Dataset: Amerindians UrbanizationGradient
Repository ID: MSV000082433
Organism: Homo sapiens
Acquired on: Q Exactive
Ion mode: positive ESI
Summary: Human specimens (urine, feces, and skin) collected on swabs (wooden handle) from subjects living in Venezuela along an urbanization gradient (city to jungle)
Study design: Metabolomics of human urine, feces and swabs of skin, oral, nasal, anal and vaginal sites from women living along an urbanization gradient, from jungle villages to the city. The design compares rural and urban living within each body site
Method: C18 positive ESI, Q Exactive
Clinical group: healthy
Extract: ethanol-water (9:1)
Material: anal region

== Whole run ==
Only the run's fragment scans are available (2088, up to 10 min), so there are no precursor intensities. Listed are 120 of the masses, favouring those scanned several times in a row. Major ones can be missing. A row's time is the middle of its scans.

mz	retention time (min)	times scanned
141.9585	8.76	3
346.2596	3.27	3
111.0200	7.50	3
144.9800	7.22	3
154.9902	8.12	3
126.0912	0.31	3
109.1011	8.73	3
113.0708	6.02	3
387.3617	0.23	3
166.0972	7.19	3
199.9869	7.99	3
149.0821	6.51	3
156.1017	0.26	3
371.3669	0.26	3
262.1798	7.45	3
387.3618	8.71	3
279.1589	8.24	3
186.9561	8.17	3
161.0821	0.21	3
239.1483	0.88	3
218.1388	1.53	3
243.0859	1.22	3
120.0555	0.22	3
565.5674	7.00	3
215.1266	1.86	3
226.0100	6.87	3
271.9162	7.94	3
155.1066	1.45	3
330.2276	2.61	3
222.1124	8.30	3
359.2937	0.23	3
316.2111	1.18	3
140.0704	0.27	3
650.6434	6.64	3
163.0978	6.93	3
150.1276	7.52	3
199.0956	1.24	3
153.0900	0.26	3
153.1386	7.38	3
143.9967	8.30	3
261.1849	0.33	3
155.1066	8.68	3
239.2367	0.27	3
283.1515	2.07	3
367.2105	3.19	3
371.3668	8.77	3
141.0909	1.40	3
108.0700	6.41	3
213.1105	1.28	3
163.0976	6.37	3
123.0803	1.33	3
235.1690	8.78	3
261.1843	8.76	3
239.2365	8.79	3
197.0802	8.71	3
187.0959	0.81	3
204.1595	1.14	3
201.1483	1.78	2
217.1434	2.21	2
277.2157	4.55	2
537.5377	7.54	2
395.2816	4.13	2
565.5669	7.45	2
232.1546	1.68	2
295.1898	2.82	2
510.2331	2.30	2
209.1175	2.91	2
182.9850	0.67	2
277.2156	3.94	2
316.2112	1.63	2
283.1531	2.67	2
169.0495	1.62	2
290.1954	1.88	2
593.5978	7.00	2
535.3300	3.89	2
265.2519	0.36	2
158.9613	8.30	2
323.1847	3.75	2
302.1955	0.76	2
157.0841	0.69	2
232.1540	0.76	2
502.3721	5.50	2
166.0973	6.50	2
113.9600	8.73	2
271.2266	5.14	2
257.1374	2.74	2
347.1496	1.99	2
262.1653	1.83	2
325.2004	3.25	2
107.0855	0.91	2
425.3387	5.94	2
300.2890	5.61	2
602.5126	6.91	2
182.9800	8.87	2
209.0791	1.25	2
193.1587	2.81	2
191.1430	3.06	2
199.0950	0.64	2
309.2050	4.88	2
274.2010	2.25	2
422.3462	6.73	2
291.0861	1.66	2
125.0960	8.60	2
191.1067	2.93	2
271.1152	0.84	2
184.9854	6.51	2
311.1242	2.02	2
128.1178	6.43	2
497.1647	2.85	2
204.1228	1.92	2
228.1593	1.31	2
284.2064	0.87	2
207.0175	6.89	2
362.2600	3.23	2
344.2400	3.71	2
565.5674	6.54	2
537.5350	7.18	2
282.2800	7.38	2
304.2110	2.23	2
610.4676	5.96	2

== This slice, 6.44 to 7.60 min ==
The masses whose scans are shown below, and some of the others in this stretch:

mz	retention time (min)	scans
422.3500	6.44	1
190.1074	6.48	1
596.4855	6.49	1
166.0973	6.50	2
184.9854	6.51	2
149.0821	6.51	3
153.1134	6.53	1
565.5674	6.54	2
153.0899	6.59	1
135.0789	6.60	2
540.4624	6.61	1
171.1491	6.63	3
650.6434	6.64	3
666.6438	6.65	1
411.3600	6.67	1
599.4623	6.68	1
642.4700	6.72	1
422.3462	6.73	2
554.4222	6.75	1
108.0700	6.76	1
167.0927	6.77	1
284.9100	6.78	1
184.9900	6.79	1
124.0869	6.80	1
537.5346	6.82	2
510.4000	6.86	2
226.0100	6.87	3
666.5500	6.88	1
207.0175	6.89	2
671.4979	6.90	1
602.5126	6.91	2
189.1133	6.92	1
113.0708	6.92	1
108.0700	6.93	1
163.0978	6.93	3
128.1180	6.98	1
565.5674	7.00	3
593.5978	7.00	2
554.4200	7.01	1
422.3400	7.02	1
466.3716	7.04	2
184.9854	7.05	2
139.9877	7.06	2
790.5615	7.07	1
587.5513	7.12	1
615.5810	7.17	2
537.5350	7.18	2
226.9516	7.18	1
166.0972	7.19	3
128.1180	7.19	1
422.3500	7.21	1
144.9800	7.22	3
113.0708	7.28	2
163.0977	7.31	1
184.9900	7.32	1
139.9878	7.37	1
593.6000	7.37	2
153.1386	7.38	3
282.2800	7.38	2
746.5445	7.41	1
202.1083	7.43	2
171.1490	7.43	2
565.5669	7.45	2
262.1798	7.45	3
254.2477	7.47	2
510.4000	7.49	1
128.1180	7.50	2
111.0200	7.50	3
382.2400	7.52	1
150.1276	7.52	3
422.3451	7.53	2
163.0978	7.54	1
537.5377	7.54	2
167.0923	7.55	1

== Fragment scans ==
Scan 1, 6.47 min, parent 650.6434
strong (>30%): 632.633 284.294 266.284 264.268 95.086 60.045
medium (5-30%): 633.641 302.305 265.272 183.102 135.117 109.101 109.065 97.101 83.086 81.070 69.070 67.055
Lipid: Cer 18:1;O2/24:0 (C42H83NO3, [M+H]+).
Assigned peaks: 60.045 = C2H6NO+ | 67.055 = C5H7+ | 69.070 = C5H9+ | 81.070 = C6H9+ | 83.086 = C6H11+ | 95.086 = C7H11+ | 97.101 = C7H13+ | 109.065 = C7H9O+ | 109.101 = C8H13+ | 135.117 = C10H15+ | 183.102 = C10H15O3+ | 264.268 = C18H34N+ | 266.284 = C18H36N+ | 284.294 = C18H38NO+ | 302.305 = C18H40NO2+ | 632.633 = C42H82NO2+

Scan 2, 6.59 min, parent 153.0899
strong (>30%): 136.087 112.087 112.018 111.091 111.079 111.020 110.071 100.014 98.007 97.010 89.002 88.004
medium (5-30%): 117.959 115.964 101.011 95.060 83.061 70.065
Precursor loses C2H2O to 111.079. Small ions: 111.091 C6H11N2+, 95.060 C5H7N2+, 83.061 C4H7N2+.

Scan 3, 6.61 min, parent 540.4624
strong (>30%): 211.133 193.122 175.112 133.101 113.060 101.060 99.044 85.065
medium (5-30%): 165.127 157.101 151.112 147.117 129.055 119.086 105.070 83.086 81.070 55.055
Ion formula probably C32H62NO5+. (p = 0.58).
Assigned peaks: 55.055 = C4H7+ | 81.070 = C6H9+ | 83.086 = C6H11+ | 85.065 = C5H9O+ | 99.044 = C5H7O2+ | 101.060 = C5H9O2+ | 105.070 = C8H9+ | 113.060 = C6H9O2+ | 119.086 = C9H11+ | 129.055 = C6H9O3+ | 147.117 = C11H15+ | 151.112 = C10H15O+ | 157.101 = C12H13+ | 165.127 = C11H17O+ | 175.112 = C12H15O+ | 193.122 = C12H17O2+ | 211.133 = C12H19O3+

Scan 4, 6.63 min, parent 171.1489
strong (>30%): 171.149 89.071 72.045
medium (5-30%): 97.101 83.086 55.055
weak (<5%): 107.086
Ion C9H19N2O+, likely [M+H]+ of C9H18N2O; structure open. (p = 0.90).
Assigned peaks: 55.055 = C4H7+ | 72.045 = C3H6NO+ | 83.086 = C6H11+ | 89.071 = C3H9N2O+ | 97.101 = C7H13+ | 107.086 = C8H11+ | 171.149 = C9H19N2O+ precursor
Ranked candidates for C9H18N2O [M+H]+: 3-Cyclohexyl-1,1-dimethylurea, CN(C)C(=O)NC1CCCCC1 (28%) | not listed (72%)

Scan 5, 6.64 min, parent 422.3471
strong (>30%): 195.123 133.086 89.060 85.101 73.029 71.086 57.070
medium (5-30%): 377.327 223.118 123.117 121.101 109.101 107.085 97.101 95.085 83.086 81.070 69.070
Ion C22H48NO6+, likely [M+NH4]+ of C22H44O6; structure open. (p = 0.87). Class: Carboxylic acids and derivatives. This scan alone may not settle the call.
Assigned peaks: 57.070 = C4H9+ | 69.070 = C5H9+ | 71.086 = C5H11+ | 73.029 = C3H5O2+ | 81.070 = C6H9+ | 83.086 = C6H11+ | 85.101 = C6H13+ | 95.085 = C7H11+ | 97.101 = C7H13+ | 107.085 = C8H11+ | 109.101 = C8H13+ | 123.117 = C9H15+ | 195.123 = C8H19O5+ | 223.118 = C9H19O6+ | 377.327 = C21H45O5+
Ranked candidates for C22H44O6 [M+NH4]+: CCCCCCCCCCCCCOCCOCCOCCOCCOC=O (in silico) (16%) | not listed (84%)

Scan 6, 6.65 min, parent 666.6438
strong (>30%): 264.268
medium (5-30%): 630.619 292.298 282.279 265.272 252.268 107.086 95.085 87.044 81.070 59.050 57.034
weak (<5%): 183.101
Tentatively the lipid Cer 42:1;O3 (C42H83NO4, [M+H]+). This scan alone may not settle the call. (p = 0.62).
Assigned peaks: 57.034 = C3H5O+ | 59.050 = C3H7O+ | 81.070 = C6H9+ | 87.044 = C4H7O2+ | 95.085 = C7H11+ | 107.086 = C8H11+ | 183.101 = C10H15O3+ | 252.268 = C17H34N+ | 264.268 = C18H34N+ | 282.279 = C18H36NO+ | 292.298 = C20H38N+ | 630.619 = C42H80NO2+

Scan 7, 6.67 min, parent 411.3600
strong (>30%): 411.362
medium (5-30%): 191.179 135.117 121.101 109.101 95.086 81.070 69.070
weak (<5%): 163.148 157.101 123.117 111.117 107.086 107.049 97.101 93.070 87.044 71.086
Ion C29H47O+, likely [M+H]+ of C29H46O; structure open. (p = 0.80). Class: Steroids and steroid derivatives.
Assigned peaks: 69.070 = C5H9+ | 71.086 = C5H11+ | 81.070 = C6H9+ | 93.070 = C7H9+ | 95.086 = C7H11+ | 97.101 = C7H13+ | 107.049 = C7H7O+ | 107.086 = C8H11+ | 109.101 = C8H13+ | 111.117 = C8H15+ | 123.117 = C9H15+ | 135.117 = C10H15+ | 157.101 = C12H13+ | 163.148 = C12H19+ | 191.179 = C14H23+ | 411.362 = C29H47O+ precursor
Ranked candidates: Stigmasta-3,5-dien-7-one, CCC(CCC(C)C1CCC2C3C(=O)C=C4C=CCCC4(C)C3CCC12C)C(C)C as [M+H]+ (32%) | CCC(CCC(C)C1CCC2C3C(=O)C=C4CC(O)CCC4(C)C3CCC12C)C(C)C as [M+H-H2O]+ (6%) | Stigmasta-4,6-dien-3-one, CCC(CCC(C)C1CCC2C3C=CC4=CC(=O)CCC4(C)C3CCC12C)C(C)C as [M+H]+ (4%) | not listed (58%)

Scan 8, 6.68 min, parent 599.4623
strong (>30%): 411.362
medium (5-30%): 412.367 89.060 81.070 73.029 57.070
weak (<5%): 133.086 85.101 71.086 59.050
Ion C38H63O5+, likely [M+H]+ of C38H62O5; structure open. (p = 0.77). Class: Steroids and steroid derivatives.
Assigned peaks: 57.070 = C4H9+ | 59.050 = C3H7O+ | 71.086 = C5H11+ | 73.029 = C3H5O2+ | 81.070 = C6H9+ | 85.101 = C6H13+ | 411.362 = C29H47O+
Ranked candidates for C38H62O5 [M+H]+: CCC(CCC(C)C1CCC2C3C(=O)C=C4CC(OC(=O)CCCCCCCC(=O)O)CCC4(C)C3CCC12C)C(C)C (in silico) (13%) | CCCCCCCCCCCCC=CC12C(=O)OC3(C)OC4(C)OC(=O)C(=CC1CCCCCCCCCCCC)C4C32 (6%) | not listed (81%)

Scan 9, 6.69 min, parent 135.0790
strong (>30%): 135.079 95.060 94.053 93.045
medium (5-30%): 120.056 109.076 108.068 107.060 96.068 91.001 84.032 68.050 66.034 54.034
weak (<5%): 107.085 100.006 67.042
Precursor loses HCN to 108.068. Small ions: 107.060 C6H7N2+, 95.060 C5H7N2+, 93.045 C5H5N2+, 68.050 C4H6N+, 66.034 C4H4N+.

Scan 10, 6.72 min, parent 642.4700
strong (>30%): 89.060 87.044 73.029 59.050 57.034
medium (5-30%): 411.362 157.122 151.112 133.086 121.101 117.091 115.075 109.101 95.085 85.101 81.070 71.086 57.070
Small ions: 109.101 C8H13+, 95.085 C7H11+, 89.060 C4H9O2+, 87.044 C4H7O2+, 85.101 C6H13+, 81.070 C6H9+, 73.029 C3H5O2+, 71.086 C5H11+, 59.050 C3H7O+, 57.070 C4H9+, 57.034 C3H5O+. Commonly read as 89.060 (polyethylene glycol unit), though other structures fit.

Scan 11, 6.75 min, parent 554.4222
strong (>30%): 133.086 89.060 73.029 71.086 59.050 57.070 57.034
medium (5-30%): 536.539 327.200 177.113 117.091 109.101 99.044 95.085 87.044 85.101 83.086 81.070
Ion formula probably C28H60NO9+. This scan alone may not settle the call. (p = 0.64).
Assigned peaks: 57.034 = C3H5O+ | 57.070 = C4H9+ | 59.050 = C3H7O+ | 71.086 = C5H11+ | 73.029 = C3H5O2+ | 81.070 = C6H9+ | 83.086 = C6H11+ | 85.101 = C6H13+ | 87.044 = C4H7O2+ | 89.060 = C4H9O2+ | 95.085 = C7H11+ | 99.044 = C5H7O2+ | 109.101 = C8H13+ | 117.091 = C6H13O2+ | 177.113 = C8H17O4+ | 327.200 = C14H31O8+
Ranked candidates for C28H56O9 [M+NH4]+: CCCCCCCCCCCCCC(=O)OCCOCCOCCOCCOCCOCCOCCO (14%) | not listed (86%)

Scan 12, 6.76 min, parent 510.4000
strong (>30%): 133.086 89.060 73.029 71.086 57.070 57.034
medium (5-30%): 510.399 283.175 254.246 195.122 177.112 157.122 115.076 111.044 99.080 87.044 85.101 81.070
Ion C26H56NO8+, likely [M+NH4]+ of C26H52O8; structure open. This scan alone may not settle the call. (p = 0.84).
Assigned peaks: 57.034 = C3H5O+ | 57.070 = C4H9+ | 71.086 = C5H11+ | 73.029 = C3H5O2+ | 81.070 = C6H9+ | 85.101 = C6H13+ | 87.044 = C4H7O2+ | 89.060 = C4H9O2+ | 99.080 = C6H11O+ | 111.044 = C6H7O2+ | 115.076 = C6H11O2+ | 157.122 = C9H17O2+ | 177.112 = C8H17O4+ | 195.122 = C8H19O5+ | 254.246 = C16H32NO+ | 283.175 = C12H27O7+ | 510.399 = C26H56NO8+ precursor
Ranked candidates for C26H52O8 [M+NH4]+: CCCCCCCCCCCCCC(=O)OCCOCCOCCOCCOCCOCCO (25%) | not listed (75%)

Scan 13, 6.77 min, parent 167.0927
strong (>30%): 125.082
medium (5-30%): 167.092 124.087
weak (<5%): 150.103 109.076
Ion C7H11N4O+, likely [M+H]+ of C7H10N4O; structure open. (p = 0.95).
Assigned peaks: 109.076 = C6H9N2+ | 124.087 = C6H10N3+ | 125.082 = C5H9N4+ | 167.092 = C7H11N4O+ precursor
Ranked candidates for C7H10N4O [M+H]+: CC(=O)Nc1nc(C)nc(C)n1 (in silico) (6%) | CC(=O)Nc1nnc(C)c(C)n1 (in silico) (5%) | N-[6-(methylamino)pyrimidin-4-yl]acetamide, CNc1cc(NC(C)=O)ncn1 (4%) | not listed (85%)

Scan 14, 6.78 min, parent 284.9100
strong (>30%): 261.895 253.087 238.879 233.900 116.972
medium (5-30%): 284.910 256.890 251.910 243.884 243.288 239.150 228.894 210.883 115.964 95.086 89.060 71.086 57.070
Likely inorganic or metal-containing ion. (p = 0.80)

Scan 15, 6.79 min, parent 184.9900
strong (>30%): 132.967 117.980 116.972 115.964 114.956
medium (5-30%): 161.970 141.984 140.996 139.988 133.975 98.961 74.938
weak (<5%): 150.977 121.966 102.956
Likely inorganic or metal-containing ion. (p = 0.80)

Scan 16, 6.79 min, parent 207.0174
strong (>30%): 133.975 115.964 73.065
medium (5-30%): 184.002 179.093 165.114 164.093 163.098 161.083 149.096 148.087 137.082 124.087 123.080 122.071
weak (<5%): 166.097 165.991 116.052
Likely inorganic or metal-containing ion. This scan alone may not settle the call. (p = 0.78)

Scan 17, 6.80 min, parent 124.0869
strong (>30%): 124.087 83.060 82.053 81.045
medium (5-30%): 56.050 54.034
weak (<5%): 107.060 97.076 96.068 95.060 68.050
Ion formula C6H10N3+; adduct and structure open. (p = 1.00).
Assigned peaks: 54.034 = C3H4N+ | 56.050 = C3H6N+ | 68.050 = C4H6N+ | 81.045 = C4H5N2+ | 83.060 = C4H7N2+ | 95.060 = C5H7N2+ | 97.076 = C5H9N2+ | 107.060 = C6H7N2+ | 124.087 = C6H10N3+ precursor

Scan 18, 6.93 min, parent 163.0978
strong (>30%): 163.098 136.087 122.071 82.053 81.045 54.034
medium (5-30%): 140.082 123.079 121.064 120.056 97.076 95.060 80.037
Ion formula C8H11N4+; adduct and structure open. (p = 1.00).
Assigned peaks: 54.034 = C3H4N+ | 81.045 = C4H5N2+ | 95.060 = C5H7N2+ | 97.076 = C5H9N2+ | 120.056 = C6H6N3+ | 121.064 = C6H7N3+• | 122.071 = C6H8N3+ | 136.087 = C7H10N3+ | 163.098 = C8H11N4+ precursor

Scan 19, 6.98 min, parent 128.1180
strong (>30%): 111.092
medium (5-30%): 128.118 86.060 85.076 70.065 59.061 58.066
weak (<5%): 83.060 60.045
Ion formula C6H14N3+; adduct and structure open. (p = 1.00).
Assigned peaks: 58.066 = C3H8N+ | 59.061 = C2H7N2+ | 70.065 = C4H8N+ | 83.060 = C4H7N2+ | 85.076 = C4H9N2+ | 111.092 = C6H11N2+ | 128.118 = C6H14N3+ precursor
Ranked candidates for C6H13N3 [M+H]+: 2-(2-methyl-4,5-dihydroimidazol-1-yl)ethanamine, CC1=NCCN1CCN (10%) | not listed (90%)

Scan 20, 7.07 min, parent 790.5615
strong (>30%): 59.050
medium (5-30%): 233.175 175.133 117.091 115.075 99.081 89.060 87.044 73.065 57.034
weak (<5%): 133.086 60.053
Small ions: 89.060 C4H9O2+, 87.044 C4H7O2+, 73.065 C4H9O+, 59.050 C3H7O+, 57.034 C3H5O+.

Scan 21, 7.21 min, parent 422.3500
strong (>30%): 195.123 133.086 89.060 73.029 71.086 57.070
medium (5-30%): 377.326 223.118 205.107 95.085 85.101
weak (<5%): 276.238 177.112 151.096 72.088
Ion C22H48NO6+, likely [M+NH4]+ of C22H44O6; structure open. (p = 0.94). Class: Carboxylic acids and derivatives.
Assigned peaks: 57.070 = C4H9+ | 71.086 = C5H11+ | 73.029 = C3H5O2+ | 85.101 = C6H13+ | 95.085 = C7H11+ | 151.096 = C6H15O4+ | 195.123 = C8H19O5+ | 205.107 = C9H17O5+ | 223.118 = C9H19O6+ | 377.326 = C21H45O5+
Ranked candidates for C22H44O6 [M+NH4]+: CCCCCCCCCCCCCOCCOCCOCCOCCOC=O (in silico) (20%) | not listed (80%)

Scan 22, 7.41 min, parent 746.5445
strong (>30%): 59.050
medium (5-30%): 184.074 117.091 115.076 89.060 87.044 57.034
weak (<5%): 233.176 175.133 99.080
Small ions: 115.076 C6H11O2+, 89.060 C4H9O2+, 87.044 C4H7O2+, 59.050 C3H7O+, 57.034 C3H5O+. Tentative formulas, best first: C44H77NO6P+ 0.16.

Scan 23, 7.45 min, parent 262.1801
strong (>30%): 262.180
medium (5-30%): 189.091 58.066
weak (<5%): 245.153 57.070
Ion formula C16H24NO2+; adduct and structure open. (p = 1.00).
Assigned peaks: 57.070 = C4H9+ | 58.066 = C3H8N+ | 189.091 = C12H13O2+ | 245.153 = C16H21O2+ | 262.180 = C16H24NO2+ precursor

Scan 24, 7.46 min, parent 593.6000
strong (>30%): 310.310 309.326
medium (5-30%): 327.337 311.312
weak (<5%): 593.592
Likely CCCCCCCCCCCCCCCCCC(=O)NCCNC(=O)CCCCCCCCCCCCCCCCC or a close isomer (C38H76N2O2, [M+H]+). (p = 0.75). Class: Fatty Acyls.
Assigned peaks: 309.326 = C20H41N2+ | 310.310 = C20H40NO+ | 327.337 = C20H43N2O+ | 593.592 = C38H77N2O2+ precursor

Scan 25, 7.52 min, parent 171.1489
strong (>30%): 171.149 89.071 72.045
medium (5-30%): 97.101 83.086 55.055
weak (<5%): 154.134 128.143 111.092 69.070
Ion C9H19N2O+, likely [M+H]+ of C9H18N2O; structure open. (p = 0.89).
Assigned peaks: 55.055 = C4H7+ | 69.070 = C5H9+ | 72.045 = C3H6NO+ | 83.086 = C6H11+ | 89.071 = C3H9N2O+ | 97.101 = C7H13+ | 111.092 = C6H11N2+ | 128.143 = C8H18N+ | 171.149 = C9H19N2O+ precursor
Ranked candidates for C9H18N2O [M+H]+: 3-Cyclohexyl-1,1-dimethylurea, CN(C)C(=O)NC1CCCCC1 (28%) | not listed (72%)

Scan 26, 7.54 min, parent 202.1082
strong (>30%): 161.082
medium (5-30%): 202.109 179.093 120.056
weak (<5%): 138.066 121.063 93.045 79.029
Ion formula C10H12N5+; adduct and structure open. (p = 0.99).
Assigned peaks: 79.029 = C4H3N2+ | 93.045 = C5H5N2+ | 120.056 = C6H6N3+ | 161.082 = C8H9N4+ | 202.109 = C10H12N5+ precursor

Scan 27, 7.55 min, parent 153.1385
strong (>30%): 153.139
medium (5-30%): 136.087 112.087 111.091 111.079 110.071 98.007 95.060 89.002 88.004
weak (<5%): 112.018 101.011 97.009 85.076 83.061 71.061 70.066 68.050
Ion formula C9H17N2+; adduct and structure open. This scan alone may not settle the call.

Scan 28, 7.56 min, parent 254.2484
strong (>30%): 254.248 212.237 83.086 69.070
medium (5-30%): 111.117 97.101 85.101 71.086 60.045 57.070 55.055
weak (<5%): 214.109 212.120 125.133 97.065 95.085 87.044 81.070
Ion formula C16H32NO+; adduct and structure open. (p = 1.00).
Assigned peaks: 55.055 = C4H7+ | 57.070 = C4H9+ | 60.045 = C2H6NO+ | 69.070 = C5H9+ | 71.086 = C5H11+ | 81.070 = C6H9+ | 83.086 = C6H11+ | 85.101 = C6H13+ | 95.085 = C7H11+ | 97.065 = C6H9O+ | 97.101 = C7H13+ | 111.117 = C8H15+ | 125.133 = C9H17+ | 212.237 = C14H30N+ | 254.248 = C16H32NO+ precursor
Ranked candidates: N-[(Z)-tetradec-9-enyl]acetamide, CCCCC=CCCCCCCCCNC(C)=O as [M+H]+ (12%) | N-(3-hydroxytetradecan-2-yl)acetamide, CCCCCCCCCCCC(O)C(C)NC(C)=O as [M+H-H2O]+ (7%) | not listed (81%)

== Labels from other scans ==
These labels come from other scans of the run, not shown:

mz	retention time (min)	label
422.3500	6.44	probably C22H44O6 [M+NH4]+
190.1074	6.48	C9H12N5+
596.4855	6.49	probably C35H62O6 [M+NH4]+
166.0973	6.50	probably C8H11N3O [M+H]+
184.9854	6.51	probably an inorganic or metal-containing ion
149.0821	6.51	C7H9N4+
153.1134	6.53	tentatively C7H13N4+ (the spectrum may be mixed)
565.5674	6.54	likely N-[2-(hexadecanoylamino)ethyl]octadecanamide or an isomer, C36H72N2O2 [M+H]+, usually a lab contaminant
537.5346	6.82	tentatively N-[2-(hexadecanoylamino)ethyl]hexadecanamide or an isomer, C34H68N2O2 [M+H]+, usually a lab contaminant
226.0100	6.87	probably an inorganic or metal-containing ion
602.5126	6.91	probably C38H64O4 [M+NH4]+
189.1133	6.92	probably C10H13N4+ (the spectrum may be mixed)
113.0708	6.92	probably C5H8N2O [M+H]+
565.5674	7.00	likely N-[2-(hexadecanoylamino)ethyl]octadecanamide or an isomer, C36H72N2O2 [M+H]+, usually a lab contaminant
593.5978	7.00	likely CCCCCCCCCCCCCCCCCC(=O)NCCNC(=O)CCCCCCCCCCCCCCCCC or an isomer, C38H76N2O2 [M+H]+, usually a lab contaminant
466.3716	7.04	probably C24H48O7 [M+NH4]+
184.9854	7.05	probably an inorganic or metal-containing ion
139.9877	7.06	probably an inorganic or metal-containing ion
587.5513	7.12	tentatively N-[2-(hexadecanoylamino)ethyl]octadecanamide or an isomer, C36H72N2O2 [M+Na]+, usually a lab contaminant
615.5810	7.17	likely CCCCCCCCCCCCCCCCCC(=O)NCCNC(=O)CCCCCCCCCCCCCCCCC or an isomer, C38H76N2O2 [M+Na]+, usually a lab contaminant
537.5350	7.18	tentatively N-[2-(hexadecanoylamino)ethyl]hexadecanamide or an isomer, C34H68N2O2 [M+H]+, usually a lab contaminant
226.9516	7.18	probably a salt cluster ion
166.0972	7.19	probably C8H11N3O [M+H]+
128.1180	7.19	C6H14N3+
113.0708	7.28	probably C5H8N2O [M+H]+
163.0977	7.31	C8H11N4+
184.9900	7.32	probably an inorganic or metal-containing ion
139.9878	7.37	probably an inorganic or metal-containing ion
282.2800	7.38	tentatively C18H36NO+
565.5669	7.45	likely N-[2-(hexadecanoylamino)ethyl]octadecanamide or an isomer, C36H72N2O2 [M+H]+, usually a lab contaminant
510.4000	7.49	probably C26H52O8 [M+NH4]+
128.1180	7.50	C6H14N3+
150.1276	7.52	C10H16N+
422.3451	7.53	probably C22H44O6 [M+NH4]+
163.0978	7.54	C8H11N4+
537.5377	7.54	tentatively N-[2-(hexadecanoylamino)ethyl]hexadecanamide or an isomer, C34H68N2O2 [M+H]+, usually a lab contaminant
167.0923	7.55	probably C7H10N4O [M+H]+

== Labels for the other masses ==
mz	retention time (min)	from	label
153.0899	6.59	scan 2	not assigned
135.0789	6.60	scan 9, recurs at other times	not assigned (perhaps background, or a peak's tail)
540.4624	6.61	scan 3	tentatively C32H62NO5+
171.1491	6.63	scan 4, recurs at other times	probably C9H18N2O [M+H]+ (perhaps background, or a peak's tail)
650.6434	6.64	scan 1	Cer 18:1;O2/24:0, C42H83NO3 [M+H]+
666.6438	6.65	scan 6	tentatively Cer 42:1;O3, C42H83NO4 [M+H]+
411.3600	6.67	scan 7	probably C29H46O [M+H]+
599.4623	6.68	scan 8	probably C38H62O5 [M+H]+
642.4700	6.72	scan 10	not assigned
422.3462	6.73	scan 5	probably C22H44O6 [M+NH4]+
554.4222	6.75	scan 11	tentatively C28H60NO9+
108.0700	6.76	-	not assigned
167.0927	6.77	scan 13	probably C7H10N4O [M+H]+
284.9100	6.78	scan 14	probably an inorganic or metal-containing ion
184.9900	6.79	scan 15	probably an inorganic or metal-containing ion
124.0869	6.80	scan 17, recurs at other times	C6H10N3+ (perhaps background, or a peak's tail)
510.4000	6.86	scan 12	probably C26H52O8 [M+NH4]+
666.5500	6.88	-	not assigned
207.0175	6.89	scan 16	probably an inorganic or metal-containing ion
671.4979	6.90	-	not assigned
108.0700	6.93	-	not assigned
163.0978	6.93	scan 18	C8H11N4+
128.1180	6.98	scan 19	C6H14N3+
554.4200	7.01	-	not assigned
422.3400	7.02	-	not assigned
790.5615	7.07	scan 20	not assigned
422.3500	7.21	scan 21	probably C22H44O6 [M+NH4]+
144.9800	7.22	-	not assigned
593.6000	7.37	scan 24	likely CCCCCCCCCCCCCCCCCC(=O)NCCNC(=O)CCCCCCCCCCCCCCCCC or an isomer, C38H76N2O2 [M+H]+, usually a lab contaminant
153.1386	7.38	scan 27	probably C9H17N2+
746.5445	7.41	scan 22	not assigned
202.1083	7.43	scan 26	C10H12N5+
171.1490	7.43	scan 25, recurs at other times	probably C9H18N2O [M+H]+ (perhaps background, or a peak's tail)
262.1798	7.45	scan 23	C16H24NO2+
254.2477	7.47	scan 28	C16H32NO+
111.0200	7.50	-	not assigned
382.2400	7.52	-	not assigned